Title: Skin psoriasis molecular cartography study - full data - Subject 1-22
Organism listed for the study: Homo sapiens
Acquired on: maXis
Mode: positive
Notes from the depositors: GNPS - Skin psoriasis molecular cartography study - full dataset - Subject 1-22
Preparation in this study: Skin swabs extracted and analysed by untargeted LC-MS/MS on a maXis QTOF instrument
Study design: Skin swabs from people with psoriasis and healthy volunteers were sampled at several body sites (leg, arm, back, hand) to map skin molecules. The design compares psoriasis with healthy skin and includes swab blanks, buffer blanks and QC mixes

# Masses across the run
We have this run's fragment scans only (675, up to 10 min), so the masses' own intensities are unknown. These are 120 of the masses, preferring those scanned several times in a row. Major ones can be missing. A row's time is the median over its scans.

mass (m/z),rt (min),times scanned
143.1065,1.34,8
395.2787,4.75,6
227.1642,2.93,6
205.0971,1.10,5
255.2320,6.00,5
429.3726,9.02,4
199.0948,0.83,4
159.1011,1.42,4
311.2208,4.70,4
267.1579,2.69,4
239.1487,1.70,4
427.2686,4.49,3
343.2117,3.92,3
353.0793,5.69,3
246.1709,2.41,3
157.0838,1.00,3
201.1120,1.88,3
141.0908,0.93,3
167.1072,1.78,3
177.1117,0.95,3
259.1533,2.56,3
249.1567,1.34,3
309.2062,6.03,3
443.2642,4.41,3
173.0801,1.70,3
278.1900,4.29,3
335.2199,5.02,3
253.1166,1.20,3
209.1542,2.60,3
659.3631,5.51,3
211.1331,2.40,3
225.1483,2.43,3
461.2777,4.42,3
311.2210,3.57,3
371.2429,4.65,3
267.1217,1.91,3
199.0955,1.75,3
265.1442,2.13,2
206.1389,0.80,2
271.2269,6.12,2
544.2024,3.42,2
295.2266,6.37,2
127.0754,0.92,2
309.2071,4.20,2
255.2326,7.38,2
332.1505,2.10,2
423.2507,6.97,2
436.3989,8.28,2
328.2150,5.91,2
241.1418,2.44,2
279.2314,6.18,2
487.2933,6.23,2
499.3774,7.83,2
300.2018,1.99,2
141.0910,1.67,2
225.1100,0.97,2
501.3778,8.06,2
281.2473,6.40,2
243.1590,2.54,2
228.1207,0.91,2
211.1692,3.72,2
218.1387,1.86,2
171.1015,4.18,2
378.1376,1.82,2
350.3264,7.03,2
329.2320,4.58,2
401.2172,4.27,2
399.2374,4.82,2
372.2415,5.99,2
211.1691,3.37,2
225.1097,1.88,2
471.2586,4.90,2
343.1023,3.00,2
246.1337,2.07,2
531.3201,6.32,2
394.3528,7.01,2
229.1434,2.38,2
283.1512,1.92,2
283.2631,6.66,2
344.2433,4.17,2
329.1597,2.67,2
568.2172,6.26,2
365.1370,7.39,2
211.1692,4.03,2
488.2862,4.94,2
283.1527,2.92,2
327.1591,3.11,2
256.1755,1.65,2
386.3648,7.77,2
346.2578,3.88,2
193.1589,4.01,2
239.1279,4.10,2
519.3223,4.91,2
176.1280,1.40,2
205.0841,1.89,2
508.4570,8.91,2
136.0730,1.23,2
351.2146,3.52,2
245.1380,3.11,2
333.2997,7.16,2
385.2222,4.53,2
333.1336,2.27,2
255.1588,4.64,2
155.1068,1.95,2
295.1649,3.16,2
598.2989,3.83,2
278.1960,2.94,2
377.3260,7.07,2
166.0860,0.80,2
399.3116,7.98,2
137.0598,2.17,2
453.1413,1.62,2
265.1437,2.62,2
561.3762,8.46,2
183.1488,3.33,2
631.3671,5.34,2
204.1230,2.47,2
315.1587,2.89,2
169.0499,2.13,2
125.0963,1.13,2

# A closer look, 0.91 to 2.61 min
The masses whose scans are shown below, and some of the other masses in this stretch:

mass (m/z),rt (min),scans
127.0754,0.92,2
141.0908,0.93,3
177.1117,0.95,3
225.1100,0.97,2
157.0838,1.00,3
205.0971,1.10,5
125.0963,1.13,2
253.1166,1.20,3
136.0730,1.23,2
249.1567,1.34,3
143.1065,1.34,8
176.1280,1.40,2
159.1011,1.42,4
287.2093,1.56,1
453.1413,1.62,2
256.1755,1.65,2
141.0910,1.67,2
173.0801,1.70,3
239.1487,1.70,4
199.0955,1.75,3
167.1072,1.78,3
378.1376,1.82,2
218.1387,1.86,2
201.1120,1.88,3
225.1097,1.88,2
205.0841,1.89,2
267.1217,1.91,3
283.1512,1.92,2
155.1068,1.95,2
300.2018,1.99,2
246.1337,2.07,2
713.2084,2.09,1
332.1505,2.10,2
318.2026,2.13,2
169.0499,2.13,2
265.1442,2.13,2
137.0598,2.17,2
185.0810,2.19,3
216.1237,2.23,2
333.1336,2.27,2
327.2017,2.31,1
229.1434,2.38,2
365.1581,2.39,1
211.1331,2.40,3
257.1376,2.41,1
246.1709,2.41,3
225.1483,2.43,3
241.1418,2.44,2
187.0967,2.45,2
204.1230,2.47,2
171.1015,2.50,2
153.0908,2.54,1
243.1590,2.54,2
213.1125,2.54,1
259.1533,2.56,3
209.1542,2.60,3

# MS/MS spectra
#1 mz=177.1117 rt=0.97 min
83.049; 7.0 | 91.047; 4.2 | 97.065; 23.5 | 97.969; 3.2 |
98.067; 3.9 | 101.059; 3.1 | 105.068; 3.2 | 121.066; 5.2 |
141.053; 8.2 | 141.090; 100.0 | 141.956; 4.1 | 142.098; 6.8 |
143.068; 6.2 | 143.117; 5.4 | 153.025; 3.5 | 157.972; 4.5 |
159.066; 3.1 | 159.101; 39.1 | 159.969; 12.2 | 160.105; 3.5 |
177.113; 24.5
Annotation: Peaks explained: 159.101 C8H15O3+, 141.090 C8H13O2+. C8H17O4+; most likely C8H16O4 as [M+H]+. No structure assigned.

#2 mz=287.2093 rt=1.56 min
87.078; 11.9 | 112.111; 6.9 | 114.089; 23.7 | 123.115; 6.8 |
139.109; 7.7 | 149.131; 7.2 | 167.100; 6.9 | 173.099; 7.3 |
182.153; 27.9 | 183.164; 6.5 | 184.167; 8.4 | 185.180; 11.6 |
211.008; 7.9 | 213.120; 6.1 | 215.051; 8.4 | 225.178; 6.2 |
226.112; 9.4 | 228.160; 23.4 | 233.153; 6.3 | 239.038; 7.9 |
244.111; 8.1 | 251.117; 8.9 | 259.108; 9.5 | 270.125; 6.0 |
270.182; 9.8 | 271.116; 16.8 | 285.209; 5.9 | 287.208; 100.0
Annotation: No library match. Tentative formulas, best first: C13H27N4O3+ 0.32. Precursor loses NH3 to 270.182. Fragments with one fitting formula: 112.111 C7H14N+.

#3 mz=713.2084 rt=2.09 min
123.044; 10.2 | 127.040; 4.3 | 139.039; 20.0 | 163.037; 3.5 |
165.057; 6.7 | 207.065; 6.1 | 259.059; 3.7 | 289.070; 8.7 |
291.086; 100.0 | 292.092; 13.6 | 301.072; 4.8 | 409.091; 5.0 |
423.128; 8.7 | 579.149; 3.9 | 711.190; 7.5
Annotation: Assigned ions: 423.128 C20H23O10+, 291.086 C15H15O6+, 289.070 C15H13O6+, 207.065 C11H11O4+, 139.039 C7H7O3+, 123.044 C7H7O2+. C35H37O16+; most likely C35H36O16 as [M+H]+. No structure assigned.

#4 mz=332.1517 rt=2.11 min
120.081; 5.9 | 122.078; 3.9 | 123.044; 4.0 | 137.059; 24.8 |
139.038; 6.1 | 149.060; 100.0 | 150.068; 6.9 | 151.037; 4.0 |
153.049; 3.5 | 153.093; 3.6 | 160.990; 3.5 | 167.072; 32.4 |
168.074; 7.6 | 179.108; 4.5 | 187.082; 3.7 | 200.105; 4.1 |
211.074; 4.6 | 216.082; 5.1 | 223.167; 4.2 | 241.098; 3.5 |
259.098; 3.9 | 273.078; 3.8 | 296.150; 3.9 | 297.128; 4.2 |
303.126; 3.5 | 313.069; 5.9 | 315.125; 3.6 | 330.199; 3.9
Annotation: C18H22NO5+; most likely C18H21NO5 as [M+H]+. No structure assigned. This scan alone may not settle the call.

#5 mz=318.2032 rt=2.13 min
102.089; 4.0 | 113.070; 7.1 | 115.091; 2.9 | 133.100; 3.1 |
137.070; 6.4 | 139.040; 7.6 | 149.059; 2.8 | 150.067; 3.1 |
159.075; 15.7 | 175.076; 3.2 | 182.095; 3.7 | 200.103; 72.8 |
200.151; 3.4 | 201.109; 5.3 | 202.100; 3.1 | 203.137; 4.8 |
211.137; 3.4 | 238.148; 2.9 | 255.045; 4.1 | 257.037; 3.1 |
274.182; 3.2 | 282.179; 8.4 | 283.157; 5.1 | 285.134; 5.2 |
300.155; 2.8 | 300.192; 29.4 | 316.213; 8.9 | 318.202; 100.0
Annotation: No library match. Tentative formulas, best first: C14H28N3O5+ 0.64. Top candidate: [M+H]+ of C14H27N3O5. Assuming C14H28N3O5+: fragments: 300.192 C14H26N3O4+, 282.179 C14H24N3O3+, 200.103 C8H14N3O3+, 159.075 C6H11N2O3+. Precursor loses H2O to 300.192.

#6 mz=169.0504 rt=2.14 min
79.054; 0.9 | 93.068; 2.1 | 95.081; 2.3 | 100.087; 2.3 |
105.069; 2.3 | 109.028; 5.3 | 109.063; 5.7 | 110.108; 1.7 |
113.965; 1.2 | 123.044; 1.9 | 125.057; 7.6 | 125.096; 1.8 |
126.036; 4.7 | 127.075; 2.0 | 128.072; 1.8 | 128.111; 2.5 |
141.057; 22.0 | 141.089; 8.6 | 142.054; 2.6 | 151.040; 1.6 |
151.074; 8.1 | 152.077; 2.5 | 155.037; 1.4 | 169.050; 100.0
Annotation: Composition C8H9O4+; not identified further. This scan alone may not settle the call.

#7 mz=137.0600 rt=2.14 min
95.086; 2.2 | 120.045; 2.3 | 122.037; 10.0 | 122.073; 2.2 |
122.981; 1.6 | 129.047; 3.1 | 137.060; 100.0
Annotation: Best ion formula, uncertain: C8H9O2+.

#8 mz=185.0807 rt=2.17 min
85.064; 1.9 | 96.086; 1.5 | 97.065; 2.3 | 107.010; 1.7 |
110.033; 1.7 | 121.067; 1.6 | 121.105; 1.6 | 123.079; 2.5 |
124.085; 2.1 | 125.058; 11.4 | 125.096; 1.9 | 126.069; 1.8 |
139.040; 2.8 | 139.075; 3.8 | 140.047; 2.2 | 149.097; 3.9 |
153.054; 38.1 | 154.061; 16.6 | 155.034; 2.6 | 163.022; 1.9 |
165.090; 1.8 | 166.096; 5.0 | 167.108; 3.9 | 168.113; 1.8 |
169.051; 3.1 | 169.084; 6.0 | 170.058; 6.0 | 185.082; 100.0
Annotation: Composition C9H13O4+; not identified further. This scan alone may not settle the call.

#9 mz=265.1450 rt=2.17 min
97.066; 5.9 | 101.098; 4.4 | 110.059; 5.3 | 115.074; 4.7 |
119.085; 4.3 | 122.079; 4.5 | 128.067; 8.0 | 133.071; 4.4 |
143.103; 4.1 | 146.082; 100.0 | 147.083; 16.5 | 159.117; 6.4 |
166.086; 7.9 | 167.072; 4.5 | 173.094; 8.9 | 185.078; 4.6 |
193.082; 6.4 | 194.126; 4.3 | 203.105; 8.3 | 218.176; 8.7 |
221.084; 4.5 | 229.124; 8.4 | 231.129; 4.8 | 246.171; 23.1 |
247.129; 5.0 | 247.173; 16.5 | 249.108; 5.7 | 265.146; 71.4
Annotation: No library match. Formula: undetermined. Fragments with one fitting formula: 159.117 C12H15+.

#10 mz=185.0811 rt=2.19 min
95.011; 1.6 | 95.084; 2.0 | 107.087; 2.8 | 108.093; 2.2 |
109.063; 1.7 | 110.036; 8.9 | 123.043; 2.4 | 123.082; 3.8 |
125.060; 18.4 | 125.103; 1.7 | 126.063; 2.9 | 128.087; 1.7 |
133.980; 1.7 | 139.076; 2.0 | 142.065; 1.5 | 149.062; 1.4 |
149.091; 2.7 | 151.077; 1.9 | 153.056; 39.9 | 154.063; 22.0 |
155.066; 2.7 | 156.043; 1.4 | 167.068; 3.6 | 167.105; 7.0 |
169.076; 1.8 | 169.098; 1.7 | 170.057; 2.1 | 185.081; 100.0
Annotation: C9H13O4+; most likely C9H12O4 as [M+H]+. No structure assigned. This scan alone may not settle the call.
Candidates for C9H12O4 [M+H]+, with the chance of each: 3,4,5-Trimethoxyphenol, COc1cc(O)cc(OC)c1OC: 27%; 2,4,5-trimethoxyphenol, COc1cc(OC)c(OC)cc1O: 7%; 2,3,5-trimethoxyphenol, COc1cc(O)c(OC)c(OC)c1: 5%; not listed: 61%

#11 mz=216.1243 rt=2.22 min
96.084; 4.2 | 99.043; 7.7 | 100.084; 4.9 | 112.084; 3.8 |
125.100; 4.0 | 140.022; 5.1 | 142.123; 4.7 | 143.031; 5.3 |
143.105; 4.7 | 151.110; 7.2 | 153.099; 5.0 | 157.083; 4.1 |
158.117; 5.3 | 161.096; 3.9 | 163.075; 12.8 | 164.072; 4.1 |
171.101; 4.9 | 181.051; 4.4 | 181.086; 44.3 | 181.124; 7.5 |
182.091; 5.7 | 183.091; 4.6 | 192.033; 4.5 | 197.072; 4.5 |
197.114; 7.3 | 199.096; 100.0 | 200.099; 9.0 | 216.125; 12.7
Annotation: Composition C10H18NO4+; not identified further. This scan alone may not settle the call.

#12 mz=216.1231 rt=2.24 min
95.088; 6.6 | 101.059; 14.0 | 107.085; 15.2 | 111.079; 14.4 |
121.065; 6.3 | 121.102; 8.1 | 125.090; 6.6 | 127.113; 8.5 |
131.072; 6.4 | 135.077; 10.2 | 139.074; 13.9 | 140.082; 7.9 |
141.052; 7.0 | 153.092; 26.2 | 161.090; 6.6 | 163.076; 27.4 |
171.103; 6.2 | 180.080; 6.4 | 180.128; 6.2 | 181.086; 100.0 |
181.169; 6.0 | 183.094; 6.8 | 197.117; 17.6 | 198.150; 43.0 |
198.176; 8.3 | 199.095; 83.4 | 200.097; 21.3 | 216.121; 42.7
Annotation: Fragment formulas: 199.095 C10H15O4+, 181.086 C10H13O3+. Composition C10H18NO4+; not identified further.

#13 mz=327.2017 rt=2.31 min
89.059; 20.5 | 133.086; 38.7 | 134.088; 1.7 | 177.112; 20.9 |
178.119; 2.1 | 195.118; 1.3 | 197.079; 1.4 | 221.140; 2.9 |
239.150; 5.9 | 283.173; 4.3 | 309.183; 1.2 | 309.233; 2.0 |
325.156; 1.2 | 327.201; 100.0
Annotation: Peaks explained: 177.112 C8H17O4+, 133.086 C6H13O3+. heptaethylene glycol, OCCOCCOCCOCCOCCOCCOCCO; C14H30O8, [M+H]+. No standard was run. Class: Organooxygen compounds.
Candidates for C14H30O8 [M+H]+, with the chance of each: heptaethylene glycol, OCCOCCOCCOCCOCCOCCOCCO: 94%; not listed: 6%

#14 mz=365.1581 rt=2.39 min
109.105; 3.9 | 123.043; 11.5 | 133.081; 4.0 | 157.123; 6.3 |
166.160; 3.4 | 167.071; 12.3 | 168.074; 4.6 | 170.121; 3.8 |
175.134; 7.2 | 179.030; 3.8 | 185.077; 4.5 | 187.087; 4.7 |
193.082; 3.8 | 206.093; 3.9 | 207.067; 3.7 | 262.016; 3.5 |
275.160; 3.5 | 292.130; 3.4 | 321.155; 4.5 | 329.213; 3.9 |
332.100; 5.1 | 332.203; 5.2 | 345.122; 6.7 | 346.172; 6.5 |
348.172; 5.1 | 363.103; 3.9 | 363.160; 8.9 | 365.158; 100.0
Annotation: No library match. Formula: undetermined. Fragments with one fitting formula: 157.123 C9H17O2+.

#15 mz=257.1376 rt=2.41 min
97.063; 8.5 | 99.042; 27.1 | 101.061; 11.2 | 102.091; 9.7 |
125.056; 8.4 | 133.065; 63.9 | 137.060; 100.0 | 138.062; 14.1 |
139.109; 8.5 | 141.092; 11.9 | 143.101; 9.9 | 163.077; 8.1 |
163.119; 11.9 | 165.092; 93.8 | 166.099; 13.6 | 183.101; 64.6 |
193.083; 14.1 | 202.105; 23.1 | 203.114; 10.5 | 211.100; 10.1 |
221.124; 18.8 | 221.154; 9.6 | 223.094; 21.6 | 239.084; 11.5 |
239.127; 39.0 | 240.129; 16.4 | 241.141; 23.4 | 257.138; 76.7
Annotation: Composition C13H21O5+; not identified further.

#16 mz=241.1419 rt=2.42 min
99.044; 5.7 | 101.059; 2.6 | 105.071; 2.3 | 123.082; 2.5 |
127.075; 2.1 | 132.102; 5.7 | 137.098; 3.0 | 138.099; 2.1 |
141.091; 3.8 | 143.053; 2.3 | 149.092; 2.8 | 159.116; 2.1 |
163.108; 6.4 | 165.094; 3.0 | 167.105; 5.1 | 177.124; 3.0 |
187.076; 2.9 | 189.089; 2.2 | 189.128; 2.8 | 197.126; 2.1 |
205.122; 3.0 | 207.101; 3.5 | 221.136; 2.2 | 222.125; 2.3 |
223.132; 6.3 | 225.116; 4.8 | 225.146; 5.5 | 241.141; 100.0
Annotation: Best ion formula, uncertain: C13H21O4+. This scan alone may not settle the call.

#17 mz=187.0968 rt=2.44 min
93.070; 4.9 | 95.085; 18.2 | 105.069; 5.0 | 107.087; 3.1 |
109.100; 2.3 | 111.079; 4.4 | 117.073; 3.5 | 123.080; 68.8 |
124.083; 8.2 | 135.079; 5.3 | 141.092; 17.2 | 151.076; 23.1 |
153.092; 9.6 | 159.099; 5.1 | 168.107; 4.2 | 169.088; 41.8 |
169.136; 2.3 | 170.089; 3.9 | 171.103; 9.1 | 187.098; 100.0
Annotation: Peaks explained: 151.076 C9H11O2+, 141.092 C8H13O2+, 123.080 C8H11O+, 95.085 C7H11+. C9H15O4+; most likely C9H14O4 as [M+H]+. No structure assigned.

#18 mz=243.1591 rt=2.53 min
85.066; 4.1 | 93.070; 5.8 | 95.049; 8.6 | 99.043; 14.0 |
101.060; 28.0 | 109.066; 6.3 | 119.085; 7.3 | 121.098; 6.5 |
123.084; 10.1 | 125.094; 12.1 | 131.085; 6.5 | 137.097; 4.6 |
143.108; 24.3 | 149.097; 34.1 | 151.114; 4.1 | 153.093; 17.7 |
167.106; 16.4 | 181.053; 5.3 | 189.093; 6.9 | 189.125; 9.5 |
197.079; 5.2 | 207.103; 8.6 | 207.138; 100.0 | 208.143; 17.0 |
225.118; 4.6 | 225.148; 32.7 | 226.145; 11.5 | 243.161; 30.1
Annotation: Peaks explained: 207.138 C13H19O2+, 149.097 C10H13O+. C13H23O4+; most likely C13H22O4 as [M+H]+. No structure assigned.

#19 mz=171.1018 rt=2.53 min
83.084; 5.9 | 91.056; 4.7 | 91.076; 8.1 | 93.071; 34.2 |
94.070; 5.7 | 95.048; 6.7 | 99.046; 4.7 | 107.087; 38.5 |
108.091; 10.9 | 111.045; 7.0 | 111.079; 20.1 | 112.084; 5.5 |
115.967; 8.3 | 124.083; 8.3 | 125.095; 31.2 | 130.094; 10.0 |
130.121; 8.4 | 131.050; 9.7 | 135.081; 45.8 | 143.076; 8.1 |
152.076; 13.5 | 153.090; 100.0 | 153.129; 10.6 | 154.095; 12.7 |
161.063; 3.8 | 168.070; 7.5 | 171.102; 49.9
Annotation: Composition C9H15O3+; not identified further. This scan alone may not settle the call.

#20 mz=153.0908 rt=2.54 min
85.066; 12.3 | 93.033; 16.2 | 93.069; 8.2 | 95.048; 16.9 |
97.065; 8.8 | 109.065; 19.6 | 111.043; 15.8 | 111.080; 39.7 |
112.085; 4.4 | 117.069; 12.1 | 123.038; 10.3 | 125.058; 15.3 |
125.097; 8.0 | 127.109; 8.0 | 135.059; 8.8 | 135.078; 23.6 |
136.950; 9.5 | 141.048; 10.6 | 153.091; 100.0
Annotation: Fragment formulas: 117.069 C9H9+, 111.080 C7H11O+, 111.043 C6H7O2+, 109.065 C7H9O+, 93.033 C6H5O+, 85.066 C5H9O+. Composition C9H13O2+; not identified further.

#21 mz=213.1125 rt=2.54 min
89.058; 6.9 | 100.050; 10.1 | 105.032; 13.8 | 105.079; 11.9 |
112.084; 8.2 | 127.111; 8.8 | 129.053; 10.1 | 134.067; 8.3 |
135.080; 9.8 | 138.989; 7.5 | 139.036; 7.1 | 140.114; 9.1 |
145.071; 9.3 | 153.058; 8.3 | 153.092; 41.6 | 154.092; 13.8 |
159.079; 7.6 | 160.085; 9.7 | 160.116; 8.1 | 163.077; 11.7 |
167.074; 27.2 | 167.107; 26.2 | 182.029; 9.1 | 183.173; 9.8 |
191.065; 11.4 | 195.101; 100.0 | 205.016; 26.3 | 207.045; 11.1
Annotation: Fragments: 195.101 C11H15O3+, 153.092 C9H13O2+. Composition C11H17O4+; not identified further.
Candidates for C11H16O4 [M+H]+, with the chance of each: Delitpyrone E, CCC(O)Cc1c(OC)cc(=O)oc1C: 7%; 6-(3-hydroxybutyl)-4-methoxy-5-methylpyran-2-one, COc1cc(=O)oc(CCC(C)O)c1C: 5%; Xylapyrone C, COc1cc(CCCCCO)oc(=O)c1: 5%; not listed: 83%

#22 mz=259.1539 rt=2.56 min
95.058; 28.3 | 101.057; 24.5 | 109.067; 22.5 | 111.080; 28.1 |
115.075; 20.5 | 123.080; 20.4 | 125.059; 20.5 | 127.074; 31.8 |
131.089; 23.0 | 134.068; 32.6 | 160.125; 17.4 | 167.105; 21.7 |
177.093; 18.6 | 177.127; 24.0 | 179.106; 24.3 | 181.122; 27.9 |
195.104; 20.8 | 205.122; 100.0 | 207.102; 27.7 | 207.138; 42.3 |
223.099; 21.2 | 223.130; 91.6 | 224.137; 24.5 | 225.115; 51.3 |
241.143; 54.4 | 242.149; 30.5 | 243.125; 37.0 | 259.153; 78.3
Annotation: Fragments: 241.143 C13H21O4+, 205.122 C13H17O2+, 181.122 C11H17O2+, 111.080 C7H11O+. C13H23O5+; most likely C13H22O5 as [M+H]+. No structure assigned.

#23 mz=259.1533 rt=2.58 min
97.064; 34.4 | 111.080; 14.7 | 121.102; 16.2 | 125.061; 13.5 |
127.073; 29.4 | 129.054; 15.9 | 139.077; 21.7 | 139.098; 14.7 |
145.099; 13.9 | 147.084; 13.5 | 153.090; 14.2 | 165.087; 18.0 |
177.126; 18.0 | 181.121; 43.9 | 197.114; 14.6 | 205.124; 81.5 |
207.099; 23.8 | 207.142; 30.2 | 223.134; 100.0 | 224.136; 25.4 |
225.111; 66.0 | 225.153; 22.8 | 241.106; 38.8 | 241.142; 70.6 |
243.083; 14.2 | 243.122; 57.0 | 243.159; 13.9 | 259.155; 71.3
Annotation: Assigned product ions: 243.122 C12H19O5+, 241.142 C13H21O4+, 225.111 C12H17O4+, 223.134 C13H19O3+, 181.121 C11H17O2+, 97.064 C6H9O+. C13H23O5+; most likely C13H22O5 as [M+H]+. No structure assigned.

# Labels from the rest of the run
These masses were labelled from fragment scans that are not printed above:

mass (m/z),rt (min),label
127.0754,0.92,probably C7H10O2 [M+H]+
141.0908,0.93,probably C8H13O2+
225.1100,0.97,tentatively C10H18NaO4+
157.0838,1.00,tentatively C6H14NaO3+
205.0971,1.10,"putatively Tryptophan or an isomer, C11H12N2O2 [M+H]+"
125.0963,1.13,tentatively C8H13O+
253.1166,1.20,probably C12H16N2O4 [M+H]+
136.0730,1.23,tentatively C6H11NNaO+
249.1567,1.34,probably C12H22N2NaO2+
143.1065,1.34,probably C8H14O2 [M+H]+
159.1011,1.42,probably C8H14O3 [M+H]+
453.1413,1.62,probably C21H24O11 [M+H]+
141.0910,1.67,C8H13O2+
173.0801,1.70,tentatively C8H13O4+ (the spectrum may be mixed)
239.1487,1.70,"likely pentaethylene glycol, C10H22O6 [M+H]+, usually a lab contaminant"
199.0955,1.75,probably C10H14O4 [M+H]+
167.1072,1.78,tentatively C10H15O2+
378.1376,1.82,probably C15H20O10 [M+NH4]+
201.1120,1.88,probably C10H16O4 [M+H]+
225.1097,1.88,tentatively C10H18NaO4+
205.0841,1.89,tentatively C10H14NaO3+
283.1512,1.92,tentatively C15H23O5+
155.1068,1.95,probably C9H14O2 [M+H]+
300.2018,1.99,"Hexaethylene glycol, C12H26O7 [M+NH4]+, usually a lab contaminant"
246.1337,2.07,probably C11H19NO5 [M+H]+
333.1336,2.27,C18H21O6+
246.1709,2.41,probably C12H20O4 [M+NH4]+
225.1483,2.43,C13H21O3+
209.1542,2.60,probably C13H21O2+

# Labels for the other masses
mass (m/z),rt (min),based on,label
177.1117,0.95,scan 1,probably C8H16O4 [M+H]+
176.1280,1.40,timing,probably [M+NH4]+ of the molecule that gives 159.1011 (C8H14O3)
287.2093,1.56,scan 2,unknown
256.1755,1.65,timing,"probably [M+NH4]+ of the molecule that gives 239.1487 (likely pentaethylene glycol), usually a lab contaminant"
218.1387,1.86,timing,probably [M+NH4]+ of the molecule that gives 201.1120 (C10H16O4)
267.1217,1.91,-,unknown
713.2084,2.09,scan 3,probably C35H36O16 [M+H]+
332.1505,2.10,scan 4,probably C18H21NO5 [M+H]+
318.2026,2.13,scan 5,unknown
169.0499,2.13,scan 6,probably C8H9O4+
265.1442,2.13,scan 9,unknown
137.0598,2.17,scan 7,tentatively C8H9O2+
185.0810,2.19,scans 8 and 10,probably C9H12O4 [M+H]+
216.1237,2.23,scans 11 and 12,probably C10H18NO4+
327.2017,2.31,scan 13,"heptaethylene glycol, C14H30O8 [M+H]+, usually a lab contaminant"
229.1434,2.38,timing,probably [M+H]+ of the molecule that gives 246.1709 (C12H20O4)
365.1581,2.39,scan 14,unknown
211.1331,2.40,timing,probably [M+H-H2O]+ of the molecule that gives 246.1709 (C12H20O4)
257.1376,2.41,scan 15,C13H21O5+
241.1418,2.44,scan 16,tentatively C13H21O4+
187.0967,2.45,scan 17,probably C9H14O4 [M+H]+
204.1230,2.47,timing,probably [M+NH4]+ of the molecule that gives 187.0967 (C9H14O4)
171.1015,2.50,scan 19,probably C9H15O3+
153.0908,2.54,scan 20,C9H13O2+
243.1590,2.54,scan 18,probably C13H22O4 [M+H]+
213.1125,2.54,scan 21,C11H17O4+
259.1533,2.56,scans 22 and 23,probably C13H22O5 [M+H]+

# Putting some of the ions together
- At 1.42 min, 2 masses probably come from one molecule, C8H14O3: 159.1011 [M+H]+ and 176.1280 [M+NH4]+.
- At 1.70 min, 2 masses probably come from one molecule, likely pentaethylene glycol (C10H22O6), usually a lab contaminant: 239.1487 [M+H]+ and 256.1755 [M+NH4]+.
- At 1.88 min, 2 masses probably come from one molecule, C10H16O4: 201.1120 [M+H]+ and 218.1387 [M+NH4]+.
- At 2.41 min, 3 masses probably come from one molecule, C12H20O4: 246.1709 [M+NH4]+, 229.1434 [M+H]+ and 211.1331 [M+H-H2O]+.
- At 2.45 min, 2 masses probably come from one molecule, C9H14O4: 187.0967 [M+H]+ and 204.1230 [M+NH4]+.